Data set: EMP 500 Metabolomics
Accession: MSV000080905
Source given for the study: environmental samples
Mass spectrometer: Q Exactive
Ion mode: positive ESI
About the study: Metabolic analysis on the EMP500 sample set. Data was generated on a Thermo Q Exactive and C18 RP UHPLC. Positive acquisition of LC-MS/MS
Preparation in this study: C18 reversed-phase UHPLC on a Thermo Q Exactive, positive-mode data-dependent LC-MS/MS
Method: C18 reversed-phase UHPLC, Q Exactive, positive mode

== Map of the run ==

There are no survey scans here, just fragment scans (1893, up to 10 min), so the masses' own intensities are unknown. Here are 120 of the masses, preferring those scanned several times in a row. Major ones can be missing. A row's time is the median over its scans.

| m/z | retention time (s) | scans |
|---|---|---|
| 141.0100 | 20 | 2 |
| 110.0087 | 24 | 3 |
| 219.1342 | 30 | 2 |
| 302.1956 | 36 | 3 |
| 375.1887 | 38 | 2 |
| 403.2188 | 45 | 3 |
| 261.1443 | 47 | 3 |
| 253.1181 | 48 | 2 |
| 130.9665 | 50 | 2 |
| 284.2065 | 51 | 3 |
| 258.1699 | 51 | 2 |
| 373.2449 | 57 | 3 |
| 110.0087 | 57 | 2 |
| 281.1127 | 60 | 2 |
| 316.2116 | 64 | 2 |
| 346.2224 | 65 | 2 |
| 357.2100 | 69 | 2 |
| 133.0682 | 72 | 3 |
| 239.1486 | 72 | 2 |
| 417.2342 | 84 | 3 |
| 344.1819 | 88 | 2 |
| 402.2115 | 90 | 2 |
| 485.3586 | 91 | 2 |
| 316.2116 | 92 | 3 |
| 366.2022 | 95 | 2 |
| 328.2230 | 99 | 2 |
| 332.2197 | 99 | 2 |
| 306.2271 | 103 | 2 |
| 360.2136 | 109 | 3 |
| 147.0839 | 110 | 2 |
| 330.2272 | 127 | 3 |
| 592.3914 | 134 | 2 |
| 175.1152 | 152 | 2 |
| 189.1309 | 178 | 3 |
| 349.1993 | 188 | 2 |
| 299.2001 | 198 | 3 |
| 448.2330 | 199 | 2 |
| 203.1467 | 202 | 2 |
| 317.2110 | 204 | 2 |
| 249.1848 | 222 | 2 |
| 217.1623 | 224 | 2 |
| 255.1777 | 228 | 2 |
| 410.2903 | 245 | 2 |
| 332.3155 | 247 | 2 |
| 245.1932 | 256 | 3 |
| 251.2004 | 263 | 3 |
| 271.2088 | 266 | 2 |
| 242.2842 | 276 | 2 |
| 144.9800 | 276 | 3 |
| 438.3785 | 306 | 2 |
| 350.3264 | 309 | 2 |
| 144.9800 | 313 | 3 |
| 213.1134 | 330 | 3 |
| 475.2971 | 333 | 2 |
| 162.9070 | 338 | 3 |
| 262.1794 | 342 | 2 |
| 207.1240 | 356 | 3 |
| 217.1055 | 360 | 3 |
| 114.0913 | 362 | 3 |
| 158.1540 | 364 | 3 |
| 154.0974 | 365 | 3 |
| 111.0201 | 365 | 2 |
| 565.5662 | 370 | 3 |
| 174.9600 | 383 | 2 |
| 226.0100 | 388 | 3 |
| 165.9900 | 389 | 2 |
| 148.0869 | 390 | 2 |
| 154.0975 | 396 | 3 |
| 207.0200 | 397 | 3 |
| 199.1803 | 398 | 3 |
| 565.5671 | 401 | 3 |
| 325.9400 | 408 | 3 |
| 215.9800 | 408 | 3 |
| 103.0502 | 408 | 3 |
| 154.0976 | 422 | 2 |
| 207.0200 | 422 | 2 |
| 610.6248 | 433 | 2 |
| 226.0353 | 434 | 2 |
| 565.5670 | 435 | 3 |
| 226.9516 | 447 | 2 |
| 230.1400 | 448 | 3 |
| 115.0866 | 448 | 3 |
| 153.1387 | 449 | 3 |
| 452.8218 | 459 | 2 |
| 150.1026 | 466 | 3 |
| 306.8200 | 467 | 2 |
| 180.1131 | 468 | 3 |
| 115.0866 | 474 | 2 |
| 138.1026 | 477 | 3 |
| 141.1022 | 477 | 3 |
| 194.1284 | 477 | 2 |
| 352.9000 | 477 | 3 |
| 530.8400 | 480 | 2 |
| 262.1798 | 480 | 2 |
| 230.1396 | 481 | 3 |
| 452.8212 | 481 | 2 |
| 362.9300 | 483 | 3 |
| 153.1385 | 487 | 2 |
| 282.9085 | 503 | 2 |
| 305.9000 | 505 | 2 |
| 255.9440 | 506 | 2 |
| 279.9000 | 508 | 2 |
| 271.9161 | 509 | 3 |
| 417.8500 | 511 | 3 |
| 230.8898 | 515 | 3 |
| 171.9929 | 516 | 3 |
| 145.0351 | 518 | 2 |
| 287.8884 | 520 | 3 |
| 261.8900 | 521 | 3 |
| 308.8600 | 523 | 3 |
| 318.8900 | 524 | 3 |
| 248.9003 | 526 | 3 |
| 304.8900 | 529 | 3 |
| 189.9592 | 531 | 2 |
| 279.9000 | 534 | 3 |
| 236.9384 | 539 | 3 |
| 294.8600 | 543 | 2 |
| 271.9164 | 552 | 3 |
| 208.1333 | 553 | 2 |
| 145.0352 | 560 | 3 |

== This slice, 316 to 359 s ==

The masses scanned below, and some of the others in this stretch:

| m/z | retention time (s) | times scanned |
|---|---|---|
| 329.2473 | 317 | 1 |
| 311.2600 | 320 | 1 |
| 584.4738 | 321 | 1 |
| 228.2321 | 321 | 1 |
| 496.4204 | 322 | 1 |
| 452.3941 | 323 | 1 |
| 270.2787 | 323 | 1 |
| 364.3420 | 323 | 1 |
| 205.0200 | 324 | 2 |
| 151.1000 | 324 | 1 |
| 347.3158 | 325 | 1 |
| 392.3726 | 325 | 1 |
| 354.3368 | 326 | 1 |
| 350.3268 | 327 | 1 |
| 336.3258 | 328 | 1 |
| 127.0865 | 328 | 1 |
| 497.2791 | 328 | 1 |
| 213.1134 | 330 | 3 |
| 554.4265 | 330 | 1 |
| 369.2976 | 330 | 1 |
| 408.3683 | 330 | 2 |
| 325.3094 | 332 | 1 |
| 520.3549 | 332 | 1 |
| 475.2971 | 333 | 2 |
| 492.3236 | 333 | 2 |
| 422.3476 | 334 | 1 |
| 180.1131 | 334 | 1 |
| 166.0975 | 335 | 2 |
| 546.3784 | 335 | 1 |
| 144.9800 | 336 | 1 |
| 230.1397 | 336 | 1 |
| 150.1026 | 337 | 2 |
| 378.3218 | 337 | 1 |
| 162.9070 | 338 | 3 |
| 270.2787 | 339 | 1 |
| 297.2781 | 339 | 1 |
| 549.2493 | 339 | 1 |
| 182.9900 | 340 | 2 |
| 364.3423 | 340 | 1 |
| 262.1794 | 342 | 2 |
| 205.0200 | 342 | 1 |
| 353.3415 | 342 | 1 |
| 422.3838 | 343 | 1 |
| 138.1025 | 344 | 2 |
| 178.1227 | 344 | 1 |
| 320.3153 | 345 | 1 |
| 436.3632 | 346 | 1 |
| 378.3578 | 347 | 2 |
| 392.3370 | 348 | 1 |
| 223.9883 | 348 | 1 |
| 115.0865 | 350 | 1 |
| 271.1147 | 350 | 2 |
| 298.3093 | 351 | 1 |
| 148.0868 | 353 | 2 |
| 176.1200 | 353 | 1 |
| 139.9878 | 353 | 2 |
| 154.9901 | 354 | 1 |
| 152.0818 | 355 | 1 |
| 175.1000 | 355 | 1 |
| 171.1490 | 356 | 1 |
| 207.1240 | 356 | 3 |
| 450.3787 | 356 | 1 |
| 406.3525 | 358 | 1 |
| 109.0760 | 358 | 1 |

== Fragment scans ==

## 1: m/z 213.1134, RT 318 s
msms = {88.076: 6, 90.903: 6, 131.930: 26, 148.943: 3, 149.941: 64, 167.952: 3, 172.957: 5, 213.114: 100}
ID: Reads as inorganic or metal-containing ion. (p = 0.80)

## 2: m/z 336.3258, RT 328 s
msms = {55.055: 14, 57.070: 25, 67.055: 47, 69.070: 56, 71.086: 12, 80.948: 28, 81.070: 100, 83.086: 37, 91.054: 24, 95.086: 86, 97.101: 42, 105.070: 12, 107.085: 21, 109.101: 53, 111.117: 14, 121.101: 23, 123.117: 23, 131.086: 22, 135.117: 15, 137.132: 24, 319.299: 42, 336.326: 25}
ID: Ion formula C22H42NO+; adduct and structure open. (p = 0.99).
Peaks:
55.055 C4H7+
57.070 C4H9+
67.055 C5H7+
69.070 C5H9+
71.086 C5H11+
81.070 C6H9+
83.086 C6H11+
91.054 C7H7+
95.086 C7H11+
97.101 C7H13+
105.070 C8H9+
107.085 C8H11+
109.101 C8H13+
111.117 C8H15+
121.101 C9H13+
123.117 C9H15+
131.086 C10H11+
135.117 C10H15+
137.132 C10H17+ loss of C12H25NO
319.299 C22H39O+ loss of NH3
336.326 C22H42NO+ precursor

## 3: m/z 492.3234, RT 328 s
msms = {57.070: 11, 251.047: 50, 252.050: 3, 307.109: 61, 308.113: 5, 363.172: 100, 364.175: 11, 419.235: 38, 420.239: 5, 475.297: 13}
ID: Tentatively bis(2,4-ditert-butylphenyl) hydrogen phosphate, CC(C)(C)c1ccc(OP(=O)(O)Oc2ccc(C(C)(C)C)cc2C(C)(C)C)c(C(C)(C)C)c1 (C28H43O4P, [M+NH4]+). (p = 0.64). Class: Organic phosphoric acids and derivatives.
Peaks:
57.070 C4H9+
251.047 C12H12O4P+
307.109 C16H20O4P+ loss of C12H27N
363.172 C20H28O4P+ loss of C8H19N
419.235 C24H36O4P+ loss of C4H11N
475.297 C28H44O4P+ loss of NH3
Possible structures for C28H43O4P [M+NH4]+ (probability):
bis(2,4-ditert-butylphenyl) hydrogen phosphate, CC(C)(C)c1ccc(OP(=O)(O)Oc2ccc(C(C)(C)C)cc2C(C)(C)C)c(C(C)(C)C)c1 0.64
bis(2,6-ditert-butylphenyl) hydrogen phosphate, CC(C)(C)c1cccc(C(C)(C)C)c1OP(=O)(O)Oc1c(C(C)(C)C)cccc1C(C)(C)C 0.04
bis(3,5-ditert-butylphenyl) hydrogen phosphate, CC(C)(C)c1cc(OP(=O)(O)Oc2cc(C(C)(C)C)cc(C(C)(C)C)c2)cc(C(C)(C)C)c1 0.03
something else 0.29

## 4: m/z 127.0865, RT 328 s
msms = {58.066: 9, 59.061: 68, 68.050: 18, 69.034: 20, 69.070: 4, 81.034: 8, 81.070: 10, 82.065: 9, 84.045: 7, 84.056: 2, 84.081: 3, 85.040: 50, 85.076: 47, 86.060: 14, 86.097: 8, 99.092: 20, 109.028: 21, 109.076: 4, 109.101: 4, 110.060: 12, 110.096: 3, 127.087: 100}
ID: Ion C6H11N2O+, likely [M+H]+ of C6H10N2O; structure open. (p = 0.91).
Peaks:
58.066 C3H8N+ loss of C3H3NO
59.061 C2H7N2+ loss of C4H4O
68.050 C4H6N+ loss of C2H5NO
69.034 C4H5O+ loss of C2H6N2
69.070 C5H9+ loss of CH2N2O
81.034 C5H5O+ loss of CH6N2
82.065 C5H8N+ loss of CH3NO
84.045 C4H6NO+ loss of C2H5N
84.081 C5H10N+ loss of HNCO
85.040 C3H5N2O+ loss of C3H6
85.076 C4H9N2+ loss of C2H2O
86.060 C4H8NO+ loss of C2H3N
99.092 C5H11N2+ loss of CO
109.076 C6H9N2+ loss of H2O
110.060 C6H8NO+ loss of NH3
127.087 C6H11N2O+ precursor
Possible structures for C6H10N2O [M+H]+ (probability):
2,4-dimethyl-4,5-dihydro-1H-pyrimidin-6-one, CC1=NC(C)CC(=O)N1 0.51
2,5-dimethyl-4,5-dihydro-1H-pyrimidin-6-one, CC1=NCC(C)C(=O)N1 0.12
2-methyl-1,4,5,6-tetrahydro-1,3-diazepin-7-one, CC1=NCCCC(=O)N1 0.05
something else 0.32

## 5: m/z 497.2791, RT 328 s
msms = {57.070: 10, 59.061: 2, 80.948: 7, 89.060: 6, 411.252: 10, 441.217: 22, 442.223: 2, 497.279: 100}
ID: Appears at about the same time as scan 3, and together they fit one molecule, C28H43O4P, as [M+NH4]+ there and [M+Na]+ here. Without that clue: Best ion formula, uncertain: C24H41N4O5S+. A better scan would help confirm this. (p = 0.68).
Peaks:
57.070 C4H9+
59.061 C2H7N2+
411.252 C24H33N3O3+•
441.217 C20H33N4O5S+ loss of C4H8
442.223 C20H34N4O5S+•
497.279 C24H41N4O5S+ precursor
Possible structures for C24H40N4O5S [M+H]+ (probability):
Cc1c(C)c(S(=O)(=O)NC(N)=NCCCC(N)C(=O)OC(C)(C)C)c(C)c2c1OC(C)(C)CC2 0.36
something else 0.64

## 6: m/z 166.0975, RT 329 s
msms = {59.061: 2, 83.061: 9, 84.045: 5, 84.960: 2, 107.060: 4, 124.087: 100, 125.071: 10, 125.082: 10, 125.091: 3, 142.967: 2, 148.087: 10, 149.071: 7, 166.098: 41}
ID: Ion C8H12N3O+, likely [M+H]+ of C8H11N3O; structure open. (p = 0.88).
Peaks:
83.061 C4H7N2+ loss of C4H5NO
84.045 C4H6NO+ loss of C4H6N2
107.060 C6H7N2+ loss of C2H5NO
124.087 C6H10N3+ loss of C2H2O
125.071 C6H9N2O+ loss of C2H3N
148.087 C8H10N3+ loss of H2O
149.071 C8H9N2O+ loss of NH3
166.098 C8H12N3O+ precursor
Possible structures for C8H11N3O [M+H]+ (probability):
N-(2,5-dimethylpyrimidin-4-yl)acetamide, CC(=O)Nc1nc(C)ncc1C (in silico) 0.09
CC(=O)Nc1cnc(C)nc1C (in silico) 0.04
CC(=O)Nc1nc(C)cnc1C (in silico) 0.04
something else 0.83

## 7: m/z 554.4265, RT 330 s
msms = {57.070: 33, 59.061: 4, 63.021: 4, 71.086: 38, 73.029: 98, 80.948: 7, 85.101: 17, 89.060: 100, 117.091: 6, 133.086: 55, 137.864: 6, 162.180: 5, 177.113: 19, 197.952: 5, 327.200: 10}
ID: Ion C28H60NO9+, likely [M+NH4]+ of C28H56O9; structure open. (p = 0.99).
Peaks:
57.070 C4H9+
71.086 C5H11+
73.029 C3H5O2+
85.101 C6H13+
89.060 C4H9O2+
117.091 C6H13O2+
133.086 C6H13O3+
177.113 C8H17O4+
Possible structures for C28H56O9 [M+NH4]+ (probability):
CCCCCCCCCCCCCC(=O)OCCOCCOCCOCCOCCOCCOCCO 0.25
something else 0.75

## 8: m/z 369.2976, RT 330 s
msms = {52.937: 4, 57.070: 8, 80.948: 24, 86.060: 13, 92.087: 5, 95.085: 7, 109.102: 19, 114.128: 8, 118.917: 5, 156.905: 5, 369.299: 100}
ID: Best ion formula, uncertain: C22H41O4+. A better scan would help confirm this.

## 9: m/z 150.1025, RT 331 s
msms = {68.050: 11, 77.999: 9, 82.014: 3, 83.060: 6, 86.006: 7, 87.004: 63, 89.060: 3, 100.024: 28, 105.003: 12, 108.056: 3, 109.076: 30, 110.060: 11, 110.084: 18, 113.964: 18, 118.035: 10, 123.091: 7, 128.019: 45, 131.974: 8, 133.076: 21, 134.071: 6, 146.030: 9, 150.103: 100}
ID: Ion formula C8H12N3+; adduct and structure open. A better scan would help confirm this.

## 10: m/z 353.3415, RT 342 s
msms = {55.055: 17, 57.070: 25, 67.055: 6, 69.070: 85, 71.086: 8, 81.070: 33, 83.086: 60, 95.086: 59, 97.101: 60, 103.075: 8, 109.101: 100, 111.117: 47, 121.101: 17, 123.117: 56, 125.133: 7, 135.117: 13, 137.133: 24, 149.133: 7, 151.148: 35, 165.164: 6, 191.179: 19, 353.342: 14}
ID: Ion C23H45O2+, likely [M+H]+ of C23H44O2; structure open. (p = 0.88).
Peaks:
55.055 C4H7+
57.070 C4H9+
67.055 C5H7+
69.070 C5H9+
71.086 C5H11+
81.070 C6H9+
83.086 C6H11+
95.086 C7H11+
97.101 C7H13+
103.075 C5H11O2+
109.101 C8H13+
111.117 C8H15+
121.101 C9H13+
123.117 C9H15+
125.133 C9H17+
135.117 C10H15+
137.133 C10H17+
149.133 C11H17+
151.148 C11H19+
165.164 C12H21+ loss of C11H24O2
191.179 C14H23+
353.342 C23H45O2+ precursor

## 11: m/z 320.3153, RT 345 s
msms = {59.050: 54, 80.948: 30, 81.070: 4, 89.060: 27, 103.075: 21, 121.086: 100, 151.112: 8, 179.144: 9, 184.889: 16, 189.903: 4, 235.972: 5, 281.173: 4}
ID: Likely 1-[2-(2-methoxyethoxy)ethoxy]tridecane, CCCCCCCCCCCCCOCCOCCOC or a close isomer (C18H38O3, [M+NH4]+). (p = 0.71). Class: Organooxygen compounds.
Peaks:
59.050 C3H7O+
103.075 C5H11O2+
121.086 C5H13O3+ loss of C13H29N

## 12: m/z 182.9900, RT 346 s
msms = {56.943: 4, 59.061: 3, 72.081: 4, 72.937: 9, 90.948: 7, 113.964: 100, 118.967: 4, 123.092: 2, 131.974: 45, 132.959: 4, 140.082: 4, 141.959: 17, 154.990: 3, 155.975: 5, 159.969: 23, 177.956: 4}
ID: Reads as inorganic or metal-containing ion. (p = 0.80)

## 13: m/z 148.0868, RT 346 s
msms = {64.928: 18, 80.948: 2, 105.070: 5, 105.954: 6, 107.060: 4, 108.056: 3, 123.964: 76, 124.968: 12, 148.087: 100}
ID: Ion formula C8H10N3+; adduct and structure open. A better scan would help confirm this.

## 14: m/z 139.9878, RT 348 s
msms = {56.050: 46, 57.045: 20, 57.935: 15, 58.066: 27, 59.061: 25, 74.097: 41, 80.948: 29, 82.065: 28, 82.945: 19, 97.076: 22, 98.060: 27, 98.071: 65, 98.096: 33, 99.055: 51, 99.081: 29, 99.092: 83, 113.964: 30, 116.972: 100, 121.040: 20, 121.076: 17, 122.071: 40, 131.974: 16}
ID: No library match. No formula scored well.

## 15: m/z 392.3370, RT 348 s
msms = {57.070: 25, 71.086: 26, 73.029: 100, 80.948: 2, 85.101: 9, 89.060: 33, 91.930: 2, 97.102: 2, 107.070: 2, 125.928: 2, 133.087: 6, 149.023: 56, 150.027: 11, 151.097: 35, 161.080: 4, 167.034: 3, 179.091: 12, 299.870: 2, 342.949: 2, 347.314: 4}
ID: Ion C21H46NO5+, likely [M+NH4]+ of C21H42O5; structure open. (p = 0.78).
Peaks:
57.070 C4H9+
71.086 C5H11+
73.029 C3H5O2+
85.101 C6H13+
151.097 C6H15O4+
179.091 C7H15O5+
Possible structures for C21H42O5 [M+NH4]+ (probability):
CCCCCCCCCCCCCCOCCOCCOCCOC=O (in silico) 0.19
something else 0.81

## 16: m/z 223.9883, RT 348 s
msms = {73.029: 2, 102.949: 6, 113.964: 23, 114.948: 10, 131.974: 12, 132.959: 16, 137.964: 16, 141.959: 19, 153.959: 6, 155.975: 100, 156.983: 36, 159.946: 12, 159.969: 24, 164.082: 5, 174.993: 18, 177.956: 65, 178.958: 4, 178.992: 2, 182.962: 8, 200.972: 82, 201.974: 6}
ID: Reads as inorganic or metal-containing ion. (p = 0.80)

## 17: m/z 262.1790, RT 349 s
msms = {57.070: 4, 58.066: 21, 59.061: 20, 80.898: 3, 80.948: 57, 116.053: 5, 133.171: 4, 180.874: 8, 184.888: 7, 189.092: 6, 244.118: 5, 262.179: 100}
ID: Best ion formula, uncertain: C16H24NO2+. A better scan would help confirm this.

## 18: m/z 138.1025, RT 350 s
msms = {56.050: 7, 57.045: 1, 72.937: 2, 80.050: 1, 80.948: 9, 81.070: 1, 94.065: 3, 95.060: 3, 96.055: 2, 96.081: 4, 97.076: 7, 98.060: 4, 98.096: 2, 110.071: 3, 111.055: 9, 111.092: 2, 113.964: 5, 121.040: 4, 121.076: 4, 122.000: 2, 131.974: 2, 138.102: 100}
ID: Best ion formula, uncertain: C7H12N3+. (p = 0.80).
Peaks:
56.050 C3H6N+ loss of C4H6N2
57.045 C2H5N2+ loss of C5H7N
80.050 C5H6N+ loss of C2H6N2
81.070 C6H9+ loss of CH3N3
94.065 C6H8N+ loss of CH4N2
95.060 C5H7N2+ loss of C2H5N
96.055 C4H6N3+ loss of C3H6
96.081 C6H10N+ loss of CH2N2
97.076 C5H9N2+ loss of C2H3N
98.096 C6H12N+ loss of CN2
110.071 C5H8N3+ loss of C2H4
111.092 C6H11N2+ loss of HCN
121.076 C7H9N2+ loss of NH3
138.102 C7H12N3+ precursor

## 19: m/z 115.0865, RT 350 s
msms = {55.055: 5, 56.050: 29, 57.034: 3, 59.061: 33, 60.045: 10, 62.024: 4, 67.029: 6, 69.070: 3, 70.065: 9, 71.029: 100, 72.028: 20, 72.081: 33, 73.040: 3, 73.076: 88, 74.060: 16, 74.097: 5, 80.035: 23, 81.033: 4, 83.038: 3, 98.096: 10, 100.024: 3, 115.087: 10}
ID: Ion C5H11N2O+, likely [M+H]+ of C5H10N2O; structure open. (p = 0.88).
Peaks:
55.055 C4H7+ loss of CH4N2O
56.050 C3H6N+ loss of C2H5NO
59.061 C2H7N2+ loss of C3H4O
60.045 C2H6NO+ loss of C3H5N
67.029 C3H3N2+
70.065 C4H8N+ loss of CH3NO
72.081 C4H10N+ loss of HNCO
73.076 C3H9N2+ loss of C2H2O
74.060 C3H8NO+ loss of C2H3N
115.087 C5H11N2O+ precursor
Possible structures for C5H10N2O [M+H]+ (probability):
N-(1-aminopropylidene)acetamide, CCC(N)=NC(C)=O 0.06
N-ethanimidoyl-N-methylacetamide, CC(=N)N(C)C(C)=O 0.05
something else 0.89

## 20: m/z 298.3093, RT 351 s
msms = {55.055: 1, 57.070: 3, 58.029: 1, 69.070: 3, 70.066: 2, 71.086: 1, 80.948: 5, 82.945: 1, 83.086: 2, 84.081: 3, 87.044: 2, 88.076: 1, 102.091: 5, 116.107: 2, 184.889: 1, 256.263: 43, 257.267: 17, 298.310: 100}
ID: Ion C19H40NO+, likely [M+H]+ of C19H39NO; structure open. (p = 0.96). Class: Fatty Acyls.
Peaks:
57.070 C4H9+
69.070 C5H9+
84.081 C5H10N+
102.091 C5H12NO+ loss of C14H28
256.263 C16H34NO+ loss of C3H6
298.310 C19H40NO+ precursor
Possible structures for C19H39NO [M+H]+ (probability):
Hexadecanoic acid propylamide, CCCCCCCCCCCCCCCC(=O)NCCC 0.15
Palmitoylisopropylamide, CCCCCCCCCCCCCCCC(=O)NC(C)C 0.09
something else 0.76

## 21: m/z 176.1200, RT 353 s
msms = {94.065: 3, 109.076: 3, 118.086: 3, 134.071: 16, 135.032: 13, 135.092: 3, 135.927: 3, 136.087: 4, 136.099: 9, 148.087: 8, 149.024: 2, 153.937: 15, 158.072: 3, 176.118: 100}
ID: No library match. No formula scored well. Low-mass fragments fit 135.092 C8H11N2+, 134.071 C7H8N3+, 94.065 C6H8N+.

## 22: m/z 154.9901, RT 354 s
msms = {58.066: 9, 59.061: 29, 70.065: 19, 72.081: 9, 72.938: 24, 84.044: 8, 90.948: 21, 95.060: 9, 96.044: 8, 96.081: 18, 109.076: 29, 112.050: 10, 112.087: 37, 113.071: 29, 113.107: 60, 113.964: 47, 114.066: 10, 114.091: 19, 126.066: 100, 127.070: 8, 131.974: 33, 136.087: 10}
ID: Reads as iron adduct ion (FeC4H7N2O+). (p = 0.93)

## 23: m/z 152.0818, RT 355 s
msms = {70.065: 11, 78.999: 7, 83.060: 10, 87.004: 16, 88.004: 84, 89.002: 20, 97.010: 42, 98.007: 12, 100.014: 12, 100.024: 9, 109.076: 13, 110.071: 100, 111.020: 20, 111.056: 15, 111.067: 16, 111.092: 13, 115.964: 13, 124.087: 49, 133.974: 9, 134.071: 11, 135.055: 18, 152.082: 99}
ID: Best ion formula, uncertain: C7H10N3O+. (p = 0.75).
Peaks:
70.065 C4H8N+ loss of C3H2N2O
83.060 C4H7N2+ loss of C3H3NO
109.076 C6H9N2+ loss of HNCO
110.071 C5H8N3+ loss of C2H2O
111.056 C5H7N2O+ loss of C2H3N
124.087 C6H10N3+ loss of CO
134.071 C7H8N3+ loss of H2O
135.055 C7H7N2O+ loss of NH3
152.082 C7H10N3O+ precursor
Possible structures for C7H11N3O2 [M+H-H2O]+ (probability):
1-Methyl-L-histidine, Cn1cnc(CC(N)C(=O)O)c1 0.21
3-amino-4-(1H-imidazol-5-yl)butanoic acid, NC(CC(=O)O)Cc1cnc[nH]1 0.06
something else 0.73

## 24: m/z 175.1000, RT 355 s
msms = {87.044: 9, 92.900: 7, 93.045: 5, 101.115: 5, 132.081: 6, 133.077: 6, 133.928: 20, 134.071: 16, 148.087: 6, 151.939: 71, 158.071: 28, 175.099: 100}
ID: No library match. No formula scored well. Low-mass fragments fit 132.081 C9H10N+.

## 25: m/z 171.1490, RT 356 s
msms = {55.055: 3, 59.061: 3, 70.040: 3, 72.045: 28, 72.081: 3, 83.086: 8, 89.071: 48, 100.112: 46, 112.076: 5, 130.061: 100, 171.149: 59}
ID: Ion C9H19N2O+, likely [M+H]+ of C9H18N2O; structure open. (p = 0.91).
Peaks:
72.045 C3H6NO+ loss of C6H13N
83.086 C6H11+ loss of C3H8N2O
89.071 C3H9N2O+ loss of C6H10
100.112 C6H14N+ loss of C3H5NO
112.076 C6H10NO+ loss of C3H9N
171.149 C9H19N2O+ precursor

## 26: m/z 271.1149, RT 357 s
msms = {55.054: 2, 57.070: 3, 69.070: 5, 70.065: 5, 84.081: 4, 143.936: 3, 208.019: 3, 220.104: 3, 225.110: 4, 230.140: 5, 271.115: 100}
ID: Reads as inorganic or metal-containing ion. A better scan would help confirm this. (p = 0.78)

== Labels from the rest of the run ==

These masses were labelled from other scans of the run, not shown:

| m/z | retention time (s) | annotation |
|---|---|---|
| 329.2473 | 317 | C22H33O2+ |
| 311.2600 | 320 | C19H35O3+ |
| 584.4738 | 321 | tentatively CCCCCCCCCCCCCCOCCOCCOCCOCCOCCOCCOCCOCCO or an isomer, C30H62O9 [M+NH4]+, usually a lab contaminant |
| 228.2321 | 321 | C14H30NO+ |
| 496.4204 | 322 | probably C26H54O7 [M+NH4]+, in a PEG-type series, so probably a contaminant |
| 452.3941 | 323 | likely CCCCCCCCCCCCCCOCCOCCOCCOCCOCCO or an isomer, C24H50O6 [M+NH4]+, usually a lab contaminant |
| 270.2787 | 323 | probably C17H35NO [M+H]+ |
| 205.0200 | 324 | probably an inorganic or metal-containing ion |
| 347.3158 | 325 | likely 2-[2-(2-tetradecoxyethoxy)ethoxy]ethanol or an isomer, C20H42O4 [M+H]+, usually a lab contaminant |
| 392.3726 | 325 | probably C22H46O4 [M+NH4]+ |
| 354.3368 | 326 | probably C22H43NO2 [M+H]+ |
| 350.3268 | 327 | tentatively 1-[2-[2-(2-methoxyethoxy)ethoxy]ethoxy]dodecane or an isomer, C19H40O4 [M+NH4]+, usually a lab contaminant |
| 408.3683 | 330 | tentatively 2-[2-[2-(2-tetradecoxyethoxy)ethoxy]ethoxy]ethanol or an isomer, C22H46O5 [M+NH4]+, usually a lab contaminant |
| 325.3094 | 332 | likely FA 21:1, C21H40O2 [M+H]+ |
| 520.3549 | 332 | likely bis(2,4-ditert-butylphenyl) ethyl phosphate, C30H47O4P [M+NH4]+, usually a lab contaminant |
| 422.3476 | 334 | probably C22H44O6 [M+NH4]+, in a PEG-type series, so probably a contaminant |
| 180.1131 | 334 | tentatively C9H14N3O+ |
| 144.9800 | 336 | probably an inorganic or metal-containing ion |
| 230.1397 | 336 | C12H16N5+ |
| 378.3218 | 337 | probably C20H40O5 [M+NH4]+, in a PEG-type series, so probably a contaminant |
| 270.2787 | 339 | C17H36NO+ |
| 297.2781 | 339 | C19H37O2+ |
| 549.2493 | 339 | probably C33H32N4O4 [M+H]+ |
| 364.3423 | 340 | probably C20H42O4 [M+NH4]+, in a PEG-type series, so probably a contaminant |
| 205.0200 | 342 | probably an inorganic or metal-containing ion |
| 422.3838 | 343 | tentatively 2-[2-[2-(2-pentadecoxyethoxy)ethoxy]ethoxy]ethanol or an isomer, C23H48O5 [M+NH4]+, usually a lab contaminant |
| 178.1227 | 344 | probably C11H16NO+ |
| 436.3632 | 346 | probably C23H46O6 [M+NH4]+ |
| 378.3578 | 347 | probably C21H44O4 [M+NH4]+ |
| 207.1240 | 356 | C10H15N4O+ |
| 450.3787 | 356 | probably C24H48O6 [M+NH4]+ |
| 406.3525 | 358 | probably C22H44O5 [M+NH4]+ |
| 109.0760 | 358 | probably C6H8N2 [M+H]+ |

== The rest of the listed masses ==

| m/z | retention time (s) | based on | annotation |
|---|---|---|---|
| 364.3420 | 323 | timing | probably [M+NH4]+ of the molecule that gives 347.3158 (likely 2-[2-(2-tetradecoxyethoxy)ethoxy]ethanol or an isomer), usually a lab contaminant |
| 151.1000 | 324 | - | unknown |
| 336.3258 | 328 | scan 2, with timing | probably [M+H-H2O]+ of the molecule that gives 354.3368 (C22H43NO2) |
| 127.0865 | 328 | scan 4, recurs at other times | probably C6H10N2O [M+H]+ (perhaps background, or a peak's tail) |
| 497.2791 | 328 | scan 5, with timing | tentatively C24H41N4O5S+, though it may just be [M+Na]+ of the molecule that gives 492.3236 (C28H43O4P), usually a lab contaminant |
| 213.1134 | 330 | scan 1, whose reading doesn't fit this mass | unknown |
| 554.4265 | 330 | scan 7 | probably C28H56O9 [M+NH4]+, in a PEG-type series, so probably a contaminant |
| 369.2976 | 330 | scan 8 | tentatively C22H41O4+ |
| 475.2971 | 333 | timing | probably [M+H]+ of the molecule that gives 492.3236 (C28H43O4P), usually a lab contaminant |
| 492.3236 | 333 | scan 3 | tentatively bis(2,4-ditert-butylphenyl) hydrogen phosphate, C28H43O4P [M+NH4]+, usually a lab contaminant |
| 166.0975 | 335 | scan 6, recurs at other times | probably C8H11N3O [M+H]+ (perhaps background, or a peak's tail) |
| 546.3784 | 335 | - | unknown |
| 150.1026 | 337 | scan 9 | probably C8H12N3+ |
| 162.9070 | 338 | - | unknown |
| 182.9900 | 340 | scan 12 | probably an inorganic or metal-containing ion |
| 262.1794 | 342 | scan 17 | tentatively C16H24NO2+ |
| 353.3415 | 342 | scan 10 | probably C23H44O2 [M+H]+ |
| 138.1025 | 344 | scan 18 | tentatively C7H12N3+ |
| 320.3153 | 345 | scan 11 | likely 1-[2-(2-methoxyethoxy)ethoxy]tridecane or an isomer, C18H38O3 [M+NH4]+, though it lies in a PEG-type series |
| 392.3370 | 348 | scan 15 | probably C21H42O5 [M+NH4]+ |
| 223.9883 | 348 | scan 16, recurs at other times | probably an inorganic or metal-containing ion (perhaps background, or a peak's tail) |
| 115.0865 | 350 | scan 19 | probably C5H10N2O [M+H]+ |
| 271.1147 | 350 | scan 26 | probably an inorganic or metal-containing ion |
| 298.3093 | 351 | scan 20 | probably C19H39NO [M+H]+ |
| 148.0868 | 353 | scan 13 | probably C8H10N3+ |
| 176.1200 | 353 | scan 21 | unknown |
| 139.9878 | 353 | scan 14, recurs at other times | unknown (perhaps background, or a peak's tail) |
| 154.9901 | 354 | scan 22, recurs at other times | probably an iron adduct ion (perhaps background, or a peak's tail) |
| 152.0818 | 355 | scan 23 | tentatively C7H10N3O+ |
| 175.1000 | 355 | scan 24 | unknown |
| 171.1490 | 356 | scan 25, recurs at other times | probably C9H18N2O [M+H]+ (perhaps background, or a peak's tail) |

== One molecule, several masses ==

- At 325 s, 2 masses probably come from one molecule, likely 2-[2-(2-tetradecoxyethoxy)ethoxy]ethanol or an isomer (C20H42O4), usually a lab contaminant: 347.3158 [M+H]+ and 364.3420 [M+NH4]+.
- At 326 s, 2 masses probably come from one molecule, C22H43NO2: 354.3368 [M+H]+ and 336.3258 [M+H-H2O]+.
- At 333 s, 2 masses probably come from one molecule, tentatively bis(2,4-ditert-butylphenyl) hydrogen phosphate (C28H43O4P), usually a lab contaminant: 492.3236 [M+NH4]+ and 475.2971 [M+H]+.